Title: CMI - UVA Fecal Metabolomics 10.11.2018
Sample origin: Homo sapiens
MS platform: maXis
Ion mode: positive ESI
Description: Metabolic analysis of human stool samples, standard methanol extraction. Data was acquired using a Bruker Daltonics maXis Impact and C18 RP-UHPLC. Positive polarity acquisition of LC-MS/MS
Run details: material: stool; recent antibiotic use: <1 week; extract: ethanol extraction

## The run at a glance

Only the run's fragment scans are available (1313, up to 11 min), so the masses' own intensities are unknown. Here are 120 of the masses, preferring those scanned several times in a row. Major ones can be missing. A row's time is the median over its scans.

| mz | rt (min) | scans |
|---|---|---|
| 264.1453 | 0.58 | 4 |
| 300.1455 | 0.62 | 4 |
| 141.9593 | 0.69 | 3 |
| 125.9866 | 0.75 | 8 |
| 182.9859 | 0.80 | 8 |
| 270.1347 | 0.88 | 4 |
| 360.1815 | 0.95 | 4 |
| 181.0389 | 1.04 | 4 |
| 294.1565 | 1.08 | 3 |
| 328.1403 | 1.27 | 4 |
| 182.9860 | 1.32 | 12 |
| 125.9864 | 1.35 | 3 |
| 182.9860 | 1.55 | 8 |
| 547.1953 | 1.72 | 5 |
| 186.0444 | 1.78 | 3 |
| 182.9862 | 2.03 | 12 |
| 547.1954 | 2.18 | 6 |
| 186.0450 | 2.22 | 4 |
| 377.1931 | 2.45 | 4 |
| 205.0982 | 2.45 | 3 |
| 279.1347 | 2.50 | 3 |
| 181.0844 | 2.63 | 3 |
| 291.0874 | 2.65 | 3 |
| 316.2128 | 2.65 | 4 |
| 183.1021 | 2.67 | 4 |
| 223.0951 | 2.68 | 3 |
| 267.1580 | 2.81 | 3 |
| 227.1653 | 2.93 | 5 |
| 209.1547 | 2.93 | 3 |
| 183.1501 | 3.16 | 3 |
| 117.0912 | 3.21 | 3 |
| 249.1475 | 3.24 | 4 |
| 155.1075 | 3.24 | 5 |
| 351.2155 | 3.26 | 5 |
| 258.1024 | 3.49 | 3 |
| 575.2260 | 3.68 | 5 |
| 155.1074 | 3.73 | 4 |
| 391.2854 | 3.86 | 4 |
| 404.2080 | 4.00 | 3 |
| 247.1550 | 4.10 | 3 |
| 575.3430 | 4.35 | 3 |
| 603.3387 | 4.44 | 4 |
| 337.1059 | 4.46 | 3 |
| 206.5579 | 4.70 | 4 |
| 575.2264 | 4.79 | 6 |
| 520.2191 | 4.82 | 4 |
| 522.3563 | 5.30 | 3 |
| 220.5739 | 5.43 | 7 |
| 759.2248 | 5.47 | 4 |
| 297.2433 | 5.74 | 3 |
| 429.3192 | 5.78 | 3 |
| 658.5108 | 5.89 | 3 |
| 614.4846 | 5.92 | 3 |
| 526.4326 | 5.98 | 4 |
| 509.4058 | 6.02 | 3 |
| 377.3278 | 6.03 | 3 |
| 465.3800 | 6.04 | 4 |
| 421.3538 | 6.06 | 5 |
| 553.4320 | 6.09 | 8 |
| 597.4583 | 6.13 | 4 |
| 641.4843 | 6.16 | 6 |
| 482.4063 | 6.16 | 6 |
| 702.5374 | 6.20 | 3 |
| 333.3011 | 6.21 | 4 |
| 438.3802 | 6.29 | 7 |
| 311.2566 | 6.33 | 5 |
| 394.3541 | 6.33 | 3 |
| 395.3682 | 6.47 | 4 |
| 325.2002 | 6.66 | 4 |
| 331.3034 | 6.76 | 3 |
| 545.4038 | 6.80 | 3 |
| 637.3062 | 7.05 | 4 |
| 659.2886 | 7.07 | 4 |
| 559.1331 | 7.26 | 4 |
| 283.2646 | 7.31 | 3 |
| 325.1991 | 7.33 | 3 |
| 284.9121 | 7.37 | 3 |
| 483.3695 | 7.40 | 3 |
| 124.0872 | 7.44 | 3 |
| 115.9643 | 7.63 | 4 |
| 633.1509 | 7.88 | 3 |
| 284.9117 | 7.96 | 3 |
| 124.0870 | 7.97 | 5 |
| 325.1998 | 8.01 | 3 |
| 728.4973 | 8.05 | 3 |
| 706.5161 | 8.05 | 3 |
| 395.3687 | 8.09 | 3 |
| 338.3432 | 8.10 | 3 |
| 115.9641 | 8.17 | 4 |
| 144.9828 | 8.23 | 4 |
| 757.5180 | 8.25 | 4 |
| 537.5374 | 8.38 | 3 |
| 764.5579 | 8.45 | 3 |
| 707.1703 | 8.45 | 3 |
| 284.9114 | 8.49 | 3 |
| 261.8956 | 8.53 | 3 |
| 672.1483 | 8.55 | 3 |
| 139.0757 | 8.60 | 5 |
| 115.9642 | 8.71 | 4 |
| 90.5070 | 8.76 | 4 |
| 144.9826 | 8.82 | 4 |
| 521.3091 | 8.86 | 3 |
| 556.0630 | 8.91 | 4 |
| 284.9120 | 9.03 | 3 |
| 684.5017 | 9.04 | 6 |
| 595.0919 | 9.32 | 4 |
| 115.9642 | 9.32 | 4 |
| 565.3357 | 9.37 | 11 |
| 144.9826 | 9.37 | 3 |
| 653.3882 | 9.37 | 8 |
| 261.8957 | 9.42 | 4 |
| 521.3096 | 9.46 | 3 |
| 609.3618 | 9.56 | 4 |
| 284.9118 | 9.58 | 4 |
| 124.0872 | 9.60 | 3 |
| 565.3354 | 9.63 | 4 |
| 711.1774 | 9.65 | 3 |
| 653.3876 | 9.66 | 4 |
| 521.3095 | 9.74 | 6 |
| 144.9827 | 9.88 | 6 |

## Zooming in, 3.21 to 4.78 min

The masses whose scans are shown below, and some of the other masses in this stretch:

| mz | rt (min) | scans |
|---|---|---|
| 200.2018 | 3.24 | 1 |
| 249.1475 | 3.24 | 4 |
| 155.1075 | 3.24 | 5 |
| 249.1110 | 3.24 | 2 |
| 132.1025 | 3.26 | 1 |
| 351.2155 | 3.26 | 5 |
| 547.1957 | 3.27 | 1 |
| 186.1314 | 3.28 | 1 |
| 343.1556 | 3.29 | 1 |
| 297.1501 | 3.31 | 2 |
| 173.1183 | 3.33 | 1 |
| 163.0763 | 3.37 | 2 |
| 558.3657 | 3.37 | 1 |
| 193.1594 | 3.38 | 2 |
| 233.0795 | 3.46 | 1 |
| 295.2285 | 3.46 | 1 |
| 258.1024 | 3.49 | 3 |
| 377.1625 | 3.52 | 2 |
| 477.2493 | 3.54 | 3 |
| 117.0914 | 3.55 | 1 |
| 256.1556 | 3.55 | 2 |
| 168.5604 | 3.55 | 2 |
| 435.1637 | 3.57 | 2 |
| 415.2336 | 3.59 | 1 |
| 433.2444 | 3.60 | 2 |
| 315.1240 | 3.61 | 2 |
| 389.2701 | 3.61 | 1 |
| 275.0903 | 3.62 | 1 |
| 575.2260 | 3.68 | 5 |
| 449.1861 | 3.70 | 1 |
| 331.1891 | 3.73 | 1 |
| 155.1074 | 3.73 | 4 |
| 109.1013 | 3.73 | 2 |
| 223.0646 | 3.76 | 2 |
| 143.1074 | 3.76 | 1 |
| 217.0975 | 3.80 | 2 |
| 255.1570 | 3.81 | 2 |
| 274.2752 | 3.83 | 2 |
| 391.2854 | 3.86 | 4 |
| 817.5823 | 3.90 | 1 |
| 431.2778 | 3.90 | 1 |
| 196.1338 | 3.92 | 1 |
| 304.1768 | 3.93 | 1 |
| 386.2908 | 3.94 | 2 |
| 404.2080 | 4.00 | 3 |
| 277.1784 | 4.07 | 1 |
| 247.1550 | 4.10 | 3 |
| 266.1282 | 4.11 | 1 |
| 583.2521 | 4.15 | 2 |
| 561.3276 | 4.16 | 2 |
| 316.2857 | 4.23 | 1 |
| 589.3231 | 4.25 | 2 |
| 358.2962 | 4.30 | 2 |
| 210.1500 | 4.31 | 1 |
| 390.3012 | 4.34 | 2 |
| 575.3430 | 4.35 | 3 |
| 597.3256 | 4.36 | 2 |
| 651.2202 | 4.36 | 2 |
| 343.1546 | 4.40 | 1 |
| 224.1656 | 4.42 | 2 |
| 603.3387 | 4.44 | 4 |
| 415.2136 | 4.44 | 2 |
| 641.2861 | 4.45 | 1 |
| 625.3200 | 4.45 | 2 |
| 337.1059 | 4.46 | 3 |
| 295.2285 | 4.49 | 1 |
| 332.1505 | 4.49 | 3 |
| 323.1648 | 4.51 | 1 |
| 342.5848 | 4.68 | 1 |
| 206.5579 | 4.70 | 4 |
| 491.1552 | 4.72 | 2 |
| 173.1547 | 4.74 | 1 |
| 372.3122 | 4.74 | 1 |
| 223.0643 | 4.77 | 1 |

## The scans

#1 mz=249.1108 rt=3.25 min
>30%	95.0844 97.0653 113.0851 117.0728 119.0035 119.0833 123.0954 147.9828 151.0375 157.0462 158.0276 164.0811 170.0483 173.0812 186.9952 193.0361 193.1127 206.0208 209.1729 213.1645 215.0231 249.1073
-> Best ion formula, uncertain: C12H18NaO4+. A better scan would help confirm this.

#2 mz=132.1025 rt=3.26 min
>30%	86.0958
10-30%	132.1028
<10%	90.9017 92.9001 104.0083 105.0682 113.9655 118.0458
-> Ion C6H14NO2+, likely [M+H]+ of C6H13NO2; structure open. A better scan would help confirm this. Estimated probability 0.92.
Fragment ions:
  132.1028 = C6H14NO2+ (precursor)
  86.0958 = C5H12N+ loss of CH2O2
Ranked candidates for C6H13NO2 [M+H]+:
  0.21 Leucine, CC(C)CC(N)C(=O)O
  0.04 Isoleucine, CCC(C)C(N)C(=O)O
  0.75 other

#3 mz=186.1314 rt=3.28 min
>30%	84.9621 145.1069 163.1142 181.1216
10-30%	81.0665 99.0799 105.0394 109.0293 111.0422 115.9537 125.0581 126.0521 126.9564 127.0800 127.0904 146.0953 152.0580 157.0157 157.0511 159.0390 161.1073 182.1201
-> Formula: undetermined. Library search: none.

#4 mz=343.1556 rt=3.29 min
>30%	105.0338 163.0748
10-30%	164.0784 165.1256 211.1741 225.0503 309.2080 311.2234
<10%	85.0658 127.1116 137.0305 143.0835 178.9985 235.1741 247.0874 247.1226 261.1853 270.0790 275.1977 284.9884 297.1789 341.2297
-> Ion formula C20H23O5+; adduct and structure open.

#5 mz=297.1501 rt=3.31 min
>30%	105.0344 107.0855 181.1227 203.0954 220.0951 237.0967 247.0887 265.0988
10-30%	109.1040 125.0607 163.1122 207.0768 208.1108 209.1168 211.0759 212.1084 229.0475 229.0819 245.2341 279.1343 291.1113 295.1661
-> Best ion formula, uncertain: C19H21O3+. A better scan would help confirm this. Much of the strong signal is not assigned to this ion.

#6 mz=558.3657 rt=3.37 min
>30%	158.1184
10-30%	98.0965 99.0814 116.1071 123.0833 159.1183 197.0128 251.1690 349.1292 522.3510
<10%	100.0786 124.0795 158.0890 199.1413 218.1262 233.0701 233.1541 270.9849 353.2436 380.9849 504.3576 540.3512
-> Best ion formula, uncertain: C29H52NO9+. Estimated probability 0.84.
Fragment ions:
  233.1541 = C15H21O2+
  159.1183 = C12H15+
  158.1184 = C8H16NO2+
  116.1071 = C6H14NO+
  99.0814 = C6H11O+
  98.0965 = C6H12N+
Ranked candidates for C29H51NO9 [M+H]+:
  0.07 CCC1OC(=O)C(C)C(=O)C(C)C(OC2OC(C)CC(N(C)C)C2O)C(C)(O)CC(C)C(=O)C(C)C(O)C1C
  0.05 CCC1OC(=O)C(C)C(=O)C(C)C(OC2OC(C)CC(N(C)C)C2O)C(C)CC(C)C(=O)C(C)C(O)C1(C)O
  0.88 other

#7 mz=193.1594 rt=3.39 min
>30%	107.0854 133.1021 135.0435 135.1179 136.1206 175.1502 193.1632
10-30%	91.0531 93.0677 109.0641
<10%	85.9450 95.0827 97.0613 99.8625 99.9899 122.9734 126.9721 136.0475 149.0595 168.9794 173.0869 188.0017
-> Ion C13H21O+, likely [M+H]+ of C13H20O; structure open. A better scan would help confirm this. Estimated probability 0.74.
Fragment ions:
  135.1179 = C10H15+ loss of C3H6O
  133.1021 = C10H13+ loss of C3H8O
  109.0641 = C7H9O+ loss of C6H12
  107.0854 = C8H11+ loss of C5H10O
Ranked candidates for C13H20O [M+H]+:
  0.09 Ionone, CC(=O)C=CC1C(C)=CCCC1(C)C
  0.05 1-(3-methyl-6-prop-1-en-2-ylcyclohex-2-en-1-yl)propan-2-one, C=C(C)C1CCC(C)=CC1CC(C)=O
  0.03 pseudoionone, CC(=O)C=CC=C(C)CCC=C(C)C
  0.83 other

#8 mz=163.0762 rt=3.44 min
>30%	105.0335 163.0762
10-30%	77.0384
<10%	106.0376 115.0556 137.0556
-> Ion C10H11O2+, likely [M+H]+ of C10H10O2; structure open. A better scan would help confirm this. Estimated probability 0.90.
Fragment ions:
  163.0762 = C10H11O2+ (precursor)
  105.0335 = C7H5O+ loss of C3H6O
  77.0384 = C6H5+ loss of C4H6O2
Ranked candidates for C10H10O2 [M+H]+:
  0.20 Benzoylacetone, CC(=O)CC(=O)c1ccccc1
  0.13 cyclopropyl benzoate, O=C(OC1CC1)c1ccccc1
  0.12 Allyl benzoate, C=CCOC(=O)c1ccccc1
  0.55 other

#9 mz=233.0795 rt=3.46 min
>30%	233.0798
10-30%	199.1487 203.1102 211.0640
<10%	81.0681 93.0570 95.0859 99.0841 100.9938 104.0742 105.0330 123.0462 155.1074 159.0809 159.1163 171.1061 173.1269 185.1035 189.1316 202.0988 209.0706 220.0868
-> Best ion formula, uncertain: C11H14NaO4+. A better scan would help confirm this.

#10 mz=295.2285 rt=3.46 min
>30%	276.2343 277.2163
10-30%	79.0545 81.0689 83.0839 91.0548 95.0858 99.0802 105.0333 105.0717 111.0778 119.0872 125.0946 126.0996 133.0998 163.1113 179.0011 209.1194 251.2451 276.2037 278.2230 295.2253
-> Best ion formula, uncertain: C18H31O3+.

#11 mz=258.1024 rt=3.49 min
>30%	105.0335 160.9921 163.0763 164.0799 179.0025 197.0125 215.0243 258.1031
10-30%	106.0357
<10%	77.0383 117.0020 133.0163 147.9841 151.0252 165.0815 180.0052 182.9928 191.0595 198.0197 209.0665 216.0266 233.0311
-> Likely calcium adduct ion: CaC10H20NO4+. Estimated probability 0.52.

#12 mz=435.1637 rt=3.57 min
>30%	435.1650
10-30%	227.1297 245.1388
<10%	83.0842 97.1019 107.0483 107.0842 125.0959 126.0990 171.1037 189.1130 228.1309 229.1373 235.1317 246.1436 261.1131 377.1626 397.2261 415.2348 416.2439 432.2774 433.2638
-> Best ion formula, uncertain: C20H28NaO9+. Another ion of the same compound would help confirm this.

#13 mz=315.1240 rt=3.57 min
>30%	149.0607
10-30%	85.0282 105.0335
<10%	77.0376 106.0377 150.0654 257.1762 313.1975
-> Tentatively Diethylene glycol dibenzoate, O=C(OCCOCCOC(=O)c1ccccc1)c1ccccc1 (C18H18O5, [M+H]+). A better scan would help confirm this. Estimated probability 0.58.
Fragment ions:
  149.0607 = C9H9O2+
  105.0335 = C7H5O+
  85.0282 = C4H5O2+
Ranked candidates for C18H18O5 [M+H]+:
  0.58 Diethylene glycol dibenzoate, O=C(OCCOCCOC(=O)c1ccccc1)c1ccccc1
  0.42 other

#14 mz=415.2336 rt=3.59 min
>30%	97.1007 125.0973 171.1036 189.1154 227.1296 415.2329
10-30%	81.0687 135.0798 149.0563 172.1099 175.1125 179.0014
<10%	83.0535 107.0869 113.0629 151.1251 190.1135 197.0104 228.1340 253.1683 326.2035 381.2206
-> Ion formula C21H35O8+; adduct and structure open. A better scan would help confirm this.

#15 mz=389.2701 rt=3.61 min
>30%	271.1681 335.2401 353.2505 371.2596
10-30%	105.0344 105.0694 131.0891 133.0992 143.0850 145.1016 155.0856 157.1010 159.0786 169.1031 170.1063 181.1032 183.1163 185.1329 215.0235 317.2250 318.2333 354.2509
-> Ion formula C24H37O4+; adduct and structure open.

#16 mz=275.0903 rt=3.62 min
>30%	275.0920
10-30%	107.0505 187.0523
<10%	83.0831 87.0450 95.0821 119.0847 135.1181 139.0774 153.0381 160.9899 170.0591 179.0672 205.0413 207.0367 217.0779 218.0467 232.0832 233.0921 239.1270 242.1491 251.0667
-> Mass differences fit HNCO to 232.0832. Low-mass fragments fit 87.0450 C4H7O2+. Formula: undetermined. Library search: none.

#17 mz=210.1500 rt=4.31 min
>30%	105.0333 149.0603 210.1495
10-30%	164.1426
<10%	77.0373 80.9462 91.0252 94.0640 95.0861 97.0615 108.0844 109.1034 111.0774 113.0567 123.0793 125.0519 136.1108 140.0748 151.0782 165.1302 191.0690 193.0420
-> Best ion formula, uncertain: C12H20NO2+.

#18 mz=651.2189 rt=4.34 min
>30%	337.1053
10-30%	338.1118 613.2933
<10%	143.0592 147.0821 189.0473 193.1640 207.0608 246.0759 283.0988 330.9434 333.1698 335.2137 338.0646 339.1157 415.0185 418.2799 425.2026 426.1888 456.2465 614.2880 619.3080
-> Best ion formula, uncertain: C36H36NaO10+. A better scan would help confirm this. Estimated probability 0.78.
Fragment ions:
  337.1053 = C18H18NaO5+

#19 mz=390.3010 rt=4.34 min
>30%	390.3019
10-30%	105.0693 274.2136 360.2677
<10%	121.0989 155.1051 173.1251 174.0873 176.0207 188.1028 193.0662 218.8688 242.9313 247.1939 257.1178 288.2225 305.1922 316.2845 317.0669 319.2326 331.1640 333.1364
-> Best ion formula, uncertain: C24H40NO3+.

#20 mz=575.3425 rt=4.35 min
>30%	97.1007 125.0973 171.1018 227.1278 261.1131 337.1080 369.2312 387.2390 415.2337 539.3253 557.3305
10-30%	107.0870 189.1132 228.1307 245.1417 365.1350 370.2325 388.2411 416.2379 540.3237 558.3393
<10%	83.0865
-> Best ion formula, uncertain: C29H51O11+.
Fragment ions:
  558.3393 = C29H50O10+•
  539.3253 = C29H47O9+ loss of 2 H2O
  415.2337 = C21H35O8+
  387.2390 = C20H35O7+
  261.1131 = C15H17O4+
  227.1278 = C12H19O4+
  189.1132 = C9H17O4+
  171.1018 = C9H15O3+
  125.0973 = C8H13O+
  97.1007 = C7H13+
  83.0865 = C6H11+

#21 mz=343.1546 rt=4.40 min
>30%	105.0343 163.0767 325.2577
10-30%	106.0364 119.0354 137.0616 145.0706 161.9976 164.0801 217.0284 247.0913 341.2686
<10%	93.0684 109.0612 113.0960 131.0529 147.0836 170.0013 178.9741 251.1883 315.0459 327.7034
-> [M+H]+ of C20H22O5; probably Di(propylene glycol) dibenzoate, CC(COCC(C)OC(=O)c1ccccc1)OC(=O)c1ccccc1 or a near isomer. Estimated probability 0.75.
Fragment ions:
  163.0767 = C10H11O2+
  113.0960 = C7H13O+
  105.0343 = C7H5O+
Ranked candidates for C20H22O5 [M+H]+:
  0.38 Di(propylene glycol) dibenzoate, CC(COCC(C)OC(=O)c1ccccc1)OC(=O)c1ccccc1
  0.18 2-(2-benzoyloxypropoxy)propyl benzoate, CC(COC(=O)c1ccccc1)OCC(C)OC(=O)c1ccccc1
  0.08 3-(3-benzoyloxypropoxy)propyl benzoate, O=C(OCCCOCCCOC(=O)c1ccccc1)c1ccccc1
  0.36 other

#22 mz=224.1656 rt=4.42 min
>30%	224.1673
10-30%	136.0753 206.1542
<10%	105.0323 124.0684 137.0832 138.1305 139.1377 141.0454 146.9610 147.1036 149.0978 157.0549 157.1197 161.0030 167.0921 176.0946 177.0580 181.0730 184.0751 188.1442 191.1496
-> Mass differences fit H2O to 206.1542, 2 H2O to 188.1442. Formula: undetermined. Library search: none.

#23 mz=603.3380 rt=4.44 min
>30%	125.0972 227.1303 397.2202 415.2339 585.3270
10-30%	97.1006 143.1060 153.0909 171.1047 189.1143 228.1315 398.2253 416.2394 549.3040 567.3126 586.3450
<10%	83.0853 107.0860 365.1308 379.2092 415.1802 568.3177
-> Best ion formula, uncertain: C30H51O12+. A better scan would help confirm this.

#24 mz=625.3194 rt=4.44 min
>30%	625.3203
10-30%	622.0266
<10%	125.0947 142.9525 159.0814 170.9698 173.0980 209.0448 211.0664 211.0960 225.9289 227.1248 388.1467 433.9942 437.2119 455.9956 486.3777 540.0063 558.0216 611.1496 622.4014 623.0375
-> Best ion formula, uncertain: C30H50NaO12+. A better scan would help confirm this.

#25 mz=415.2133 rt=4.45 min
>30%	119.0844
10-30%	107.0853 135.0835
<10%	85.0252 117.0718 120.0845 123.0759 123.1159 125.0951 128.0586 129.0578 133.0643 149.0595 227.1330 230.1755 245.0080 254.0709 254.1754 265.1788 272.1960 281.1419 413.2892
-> Ion formula C24H31O6+; adduct and structure open.

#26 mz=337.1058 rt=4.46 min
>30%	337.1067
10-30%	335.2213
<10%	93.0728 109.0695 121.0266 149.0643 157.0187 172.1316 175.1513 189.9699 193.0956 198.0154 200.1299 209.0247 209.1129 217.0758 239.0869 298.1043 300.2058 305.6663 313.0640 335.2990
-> Ion formula C18H18NaO5+; adduct and structure open. Another ion of the same compound would help confirm this.

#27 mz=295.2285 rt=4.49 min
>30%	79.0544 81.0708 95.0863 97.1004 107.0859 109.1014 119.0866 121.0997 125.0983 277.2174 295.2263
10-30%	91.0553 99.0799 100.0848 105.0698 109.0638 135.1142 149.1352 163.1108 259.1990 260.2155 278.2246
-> Ion formula C18H31O3+; adduct and structure open.

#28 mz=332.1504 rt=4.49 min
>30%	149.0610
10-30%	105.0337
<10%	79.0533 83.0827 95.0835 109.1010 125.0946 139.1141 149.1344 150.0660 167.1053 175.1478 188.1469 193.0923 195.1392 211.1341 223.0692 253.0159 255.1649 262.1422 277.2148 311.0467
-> Ion formula C18H22NO5+; adduct and structure open. A better scan would help confirm this. Estimated probability 0.95.
Fragment ions:
  195.1392 = C12H19O2+
  149.0610 = C9H9O2+
  105.0337 = C7H5O+

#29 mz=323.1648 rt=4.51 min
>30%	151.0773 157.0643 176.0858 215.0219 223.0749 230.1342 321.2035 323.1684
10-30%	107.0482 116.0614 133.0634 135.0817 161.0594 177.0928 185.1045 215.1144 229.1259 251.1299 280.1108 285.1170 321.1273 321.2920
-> Formula: undetermined. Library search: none.

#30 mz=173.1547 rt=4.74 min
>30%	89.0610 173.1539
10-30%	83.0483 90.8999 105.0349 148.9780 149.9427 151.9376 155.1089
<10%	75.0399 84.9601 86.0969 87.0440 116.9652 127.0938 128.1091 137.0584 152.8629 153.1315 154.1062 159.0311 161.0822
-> Low-mass fragments fit 87.0440 C4H7O2+. Formula: undetermined. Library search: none.

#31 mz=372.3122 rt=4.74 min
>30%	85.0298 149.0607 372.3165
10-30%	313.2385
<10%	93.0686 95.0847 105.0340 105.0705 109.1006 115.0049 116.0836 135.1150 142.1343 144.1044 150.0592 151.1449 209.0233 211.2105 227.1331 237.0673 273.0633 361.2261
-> Best ion formula, uncertain: C21H42NO4+. Estimated probability 0.90.
Fragment ions:
  372.3165 = C21H42NO4+ (precursor)
  313.2385 = C18H33O4+ loss of C3H9N
  149.0607 = C9H9O2+
  109.1006 = C8H13+
  105.0705 = C8H9+
  105.0340 = C7H5O+

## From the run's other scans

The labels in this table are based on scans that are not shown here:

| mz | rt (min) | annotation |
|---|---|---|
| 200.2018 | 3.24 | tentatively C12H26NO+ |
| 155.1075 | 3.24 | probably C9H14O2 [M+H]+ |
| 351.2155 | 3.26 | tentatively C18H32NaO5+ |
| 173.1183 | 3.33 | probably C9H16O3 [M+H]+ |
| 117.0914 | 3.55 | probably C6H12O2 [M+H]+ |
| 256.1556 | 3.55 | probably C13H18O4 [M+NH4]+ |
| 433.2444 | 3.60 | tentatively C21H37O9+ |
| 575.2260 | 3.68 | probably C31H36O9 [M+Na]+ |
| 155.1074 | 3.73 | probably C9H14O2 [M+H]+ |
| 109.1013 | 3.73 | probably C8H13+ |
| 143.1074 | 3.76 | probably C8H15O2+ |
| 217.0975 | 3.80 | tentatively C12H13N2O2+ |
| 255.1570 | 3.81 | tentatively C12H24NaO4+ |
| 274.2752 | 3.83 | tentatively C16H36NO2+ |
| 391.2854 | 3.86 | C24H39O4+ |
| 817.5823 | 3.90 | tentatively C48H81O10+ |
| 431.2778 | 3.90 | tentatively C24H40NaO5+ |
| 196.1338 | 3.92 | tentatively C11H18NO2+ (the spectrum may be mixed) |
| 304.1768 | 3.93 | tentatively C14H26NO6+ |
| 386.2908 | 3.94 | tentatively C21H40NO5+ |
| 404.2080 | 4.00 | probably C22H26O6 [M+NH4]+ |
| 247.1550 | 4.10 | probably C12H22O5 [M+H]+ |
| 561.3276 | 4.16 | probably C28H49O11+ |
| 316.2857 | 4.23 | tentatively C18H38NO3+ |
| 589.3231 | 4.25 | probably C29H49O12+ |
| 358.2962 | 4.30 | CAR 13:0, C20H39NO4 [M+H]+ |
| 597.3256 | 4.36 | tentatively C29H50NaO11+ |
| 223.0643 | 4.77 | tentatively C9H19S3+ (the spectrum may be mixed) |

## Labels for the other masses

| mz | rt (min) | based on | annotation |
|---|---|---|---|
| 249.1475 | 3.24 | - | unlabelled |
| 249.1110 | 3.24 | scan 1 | tentatively C12H18NaO4+ |
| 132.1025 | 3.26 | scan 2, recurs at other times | probably C6H13NO2 [M+H]+ (perhaps background, or a peak's tail) |
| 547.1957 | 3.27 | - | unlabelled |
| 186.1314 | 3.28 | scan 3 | unlabelled |
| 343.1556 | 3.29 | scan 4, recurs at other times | probably C20H23O5+ (perhaps background, or a peak's tail) |
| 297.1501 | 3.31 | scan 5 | tentatively C19H21O3+ (the spectrum may be mixed) |
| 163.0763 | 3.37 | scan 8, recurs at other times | probably C10H10O2 [M+H]+ (perhaps background, or a peak's tail) |
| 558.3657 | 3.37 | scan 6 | tentatively C29H52NO9+ |
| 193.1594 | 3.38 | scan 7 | probably C13H20O [M+H]+ |
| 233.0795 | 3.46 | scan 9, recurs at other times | tentatively C11H14NaO4+ (perhaps background, or a peak's tail) |
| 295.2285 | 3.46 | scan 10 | tentatively C18H31O3+ |
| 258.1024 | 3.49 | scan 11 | probably a calcium adduct ion |
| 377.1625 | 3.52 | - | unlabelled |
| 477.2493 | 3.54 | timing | probably [2M+H]+ of the molecule that gives 256.1556 (C13H18O4) |
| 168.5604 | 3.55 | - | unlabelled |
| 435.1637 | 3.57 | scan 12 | tentatively C20H28NaO9+ |
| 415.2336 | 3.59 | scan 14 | probably C21H35O8+ |
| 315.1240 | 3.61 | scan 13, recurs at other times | tentatively Diethylene glycol dibenzoate, C18H18O5 [M+H]+, usually a lab contaminant (perhaps background, or a peak's tail) |
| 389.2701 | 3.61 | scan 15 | probably C24H37O4+ |
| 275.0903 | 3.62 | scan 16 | unlabelled |
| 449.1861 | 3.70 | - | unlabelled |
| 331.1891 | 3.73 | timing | probably [2M+Na]+ of the molecule that gives 155.1074 (C9H14O2) |
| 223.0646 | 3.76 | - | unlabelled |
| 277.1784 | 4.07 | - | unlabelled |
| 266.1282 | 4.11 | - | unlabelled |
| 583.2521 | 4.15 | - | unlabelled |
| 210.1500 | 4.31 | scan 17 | tentatively C12H20NO2+ |
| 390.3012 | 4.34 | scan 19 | tentatively C24H40NO3+ |
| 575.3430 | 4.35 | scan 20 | tentatively C29H51O11+ |
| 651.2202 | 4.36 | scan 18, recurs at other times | tentatively C36H36NaO10+ (perhaps background, or a peak's tail) |
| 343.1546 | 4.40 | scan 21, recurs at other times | likely Di(propylene glycol) dibenzoate or an isomer, C20H22O5 [M+H]+, usually a lab contaminant (perhaps background, or a peak's tail) |
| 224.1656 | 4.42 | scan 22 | unlabelled |
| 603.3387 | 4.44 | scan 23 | tentatively C30H51O12+ |
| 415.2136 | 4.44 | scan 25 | probably C24H31O6+ |
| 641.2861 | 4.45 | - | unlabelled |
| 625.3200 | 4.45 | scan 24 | tentatively C30H50NaO12+ |
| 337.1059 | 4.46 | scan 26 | probably C18H18NaO5+ |
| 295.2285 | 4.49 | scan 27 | probably C18H31O3+ |
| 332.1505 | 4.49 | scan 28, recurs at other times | probably C18H22NO5+ (perhaps background, or a peak's tail) |
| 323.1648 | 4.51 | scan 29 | unlabelled |
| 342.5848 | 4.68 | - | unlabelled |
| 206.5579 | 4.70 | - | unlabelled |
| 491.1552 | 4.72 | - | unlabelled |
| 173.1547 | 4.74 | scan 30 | unlabelled |
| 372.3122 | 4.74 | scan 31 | tentatively C21H42NO4+ |

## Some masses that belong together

- At 3.55 min, 2 masses probably come from one molecule, C13H18O4: 256.1556 [M+NH4]+ and 477.2493 [2M+H]+.
- At 3.73 min, 2 masses probably come from one molecule, C9H14O2: 155.1074 [M+H]+ and 331.1891 [2M+Na]+.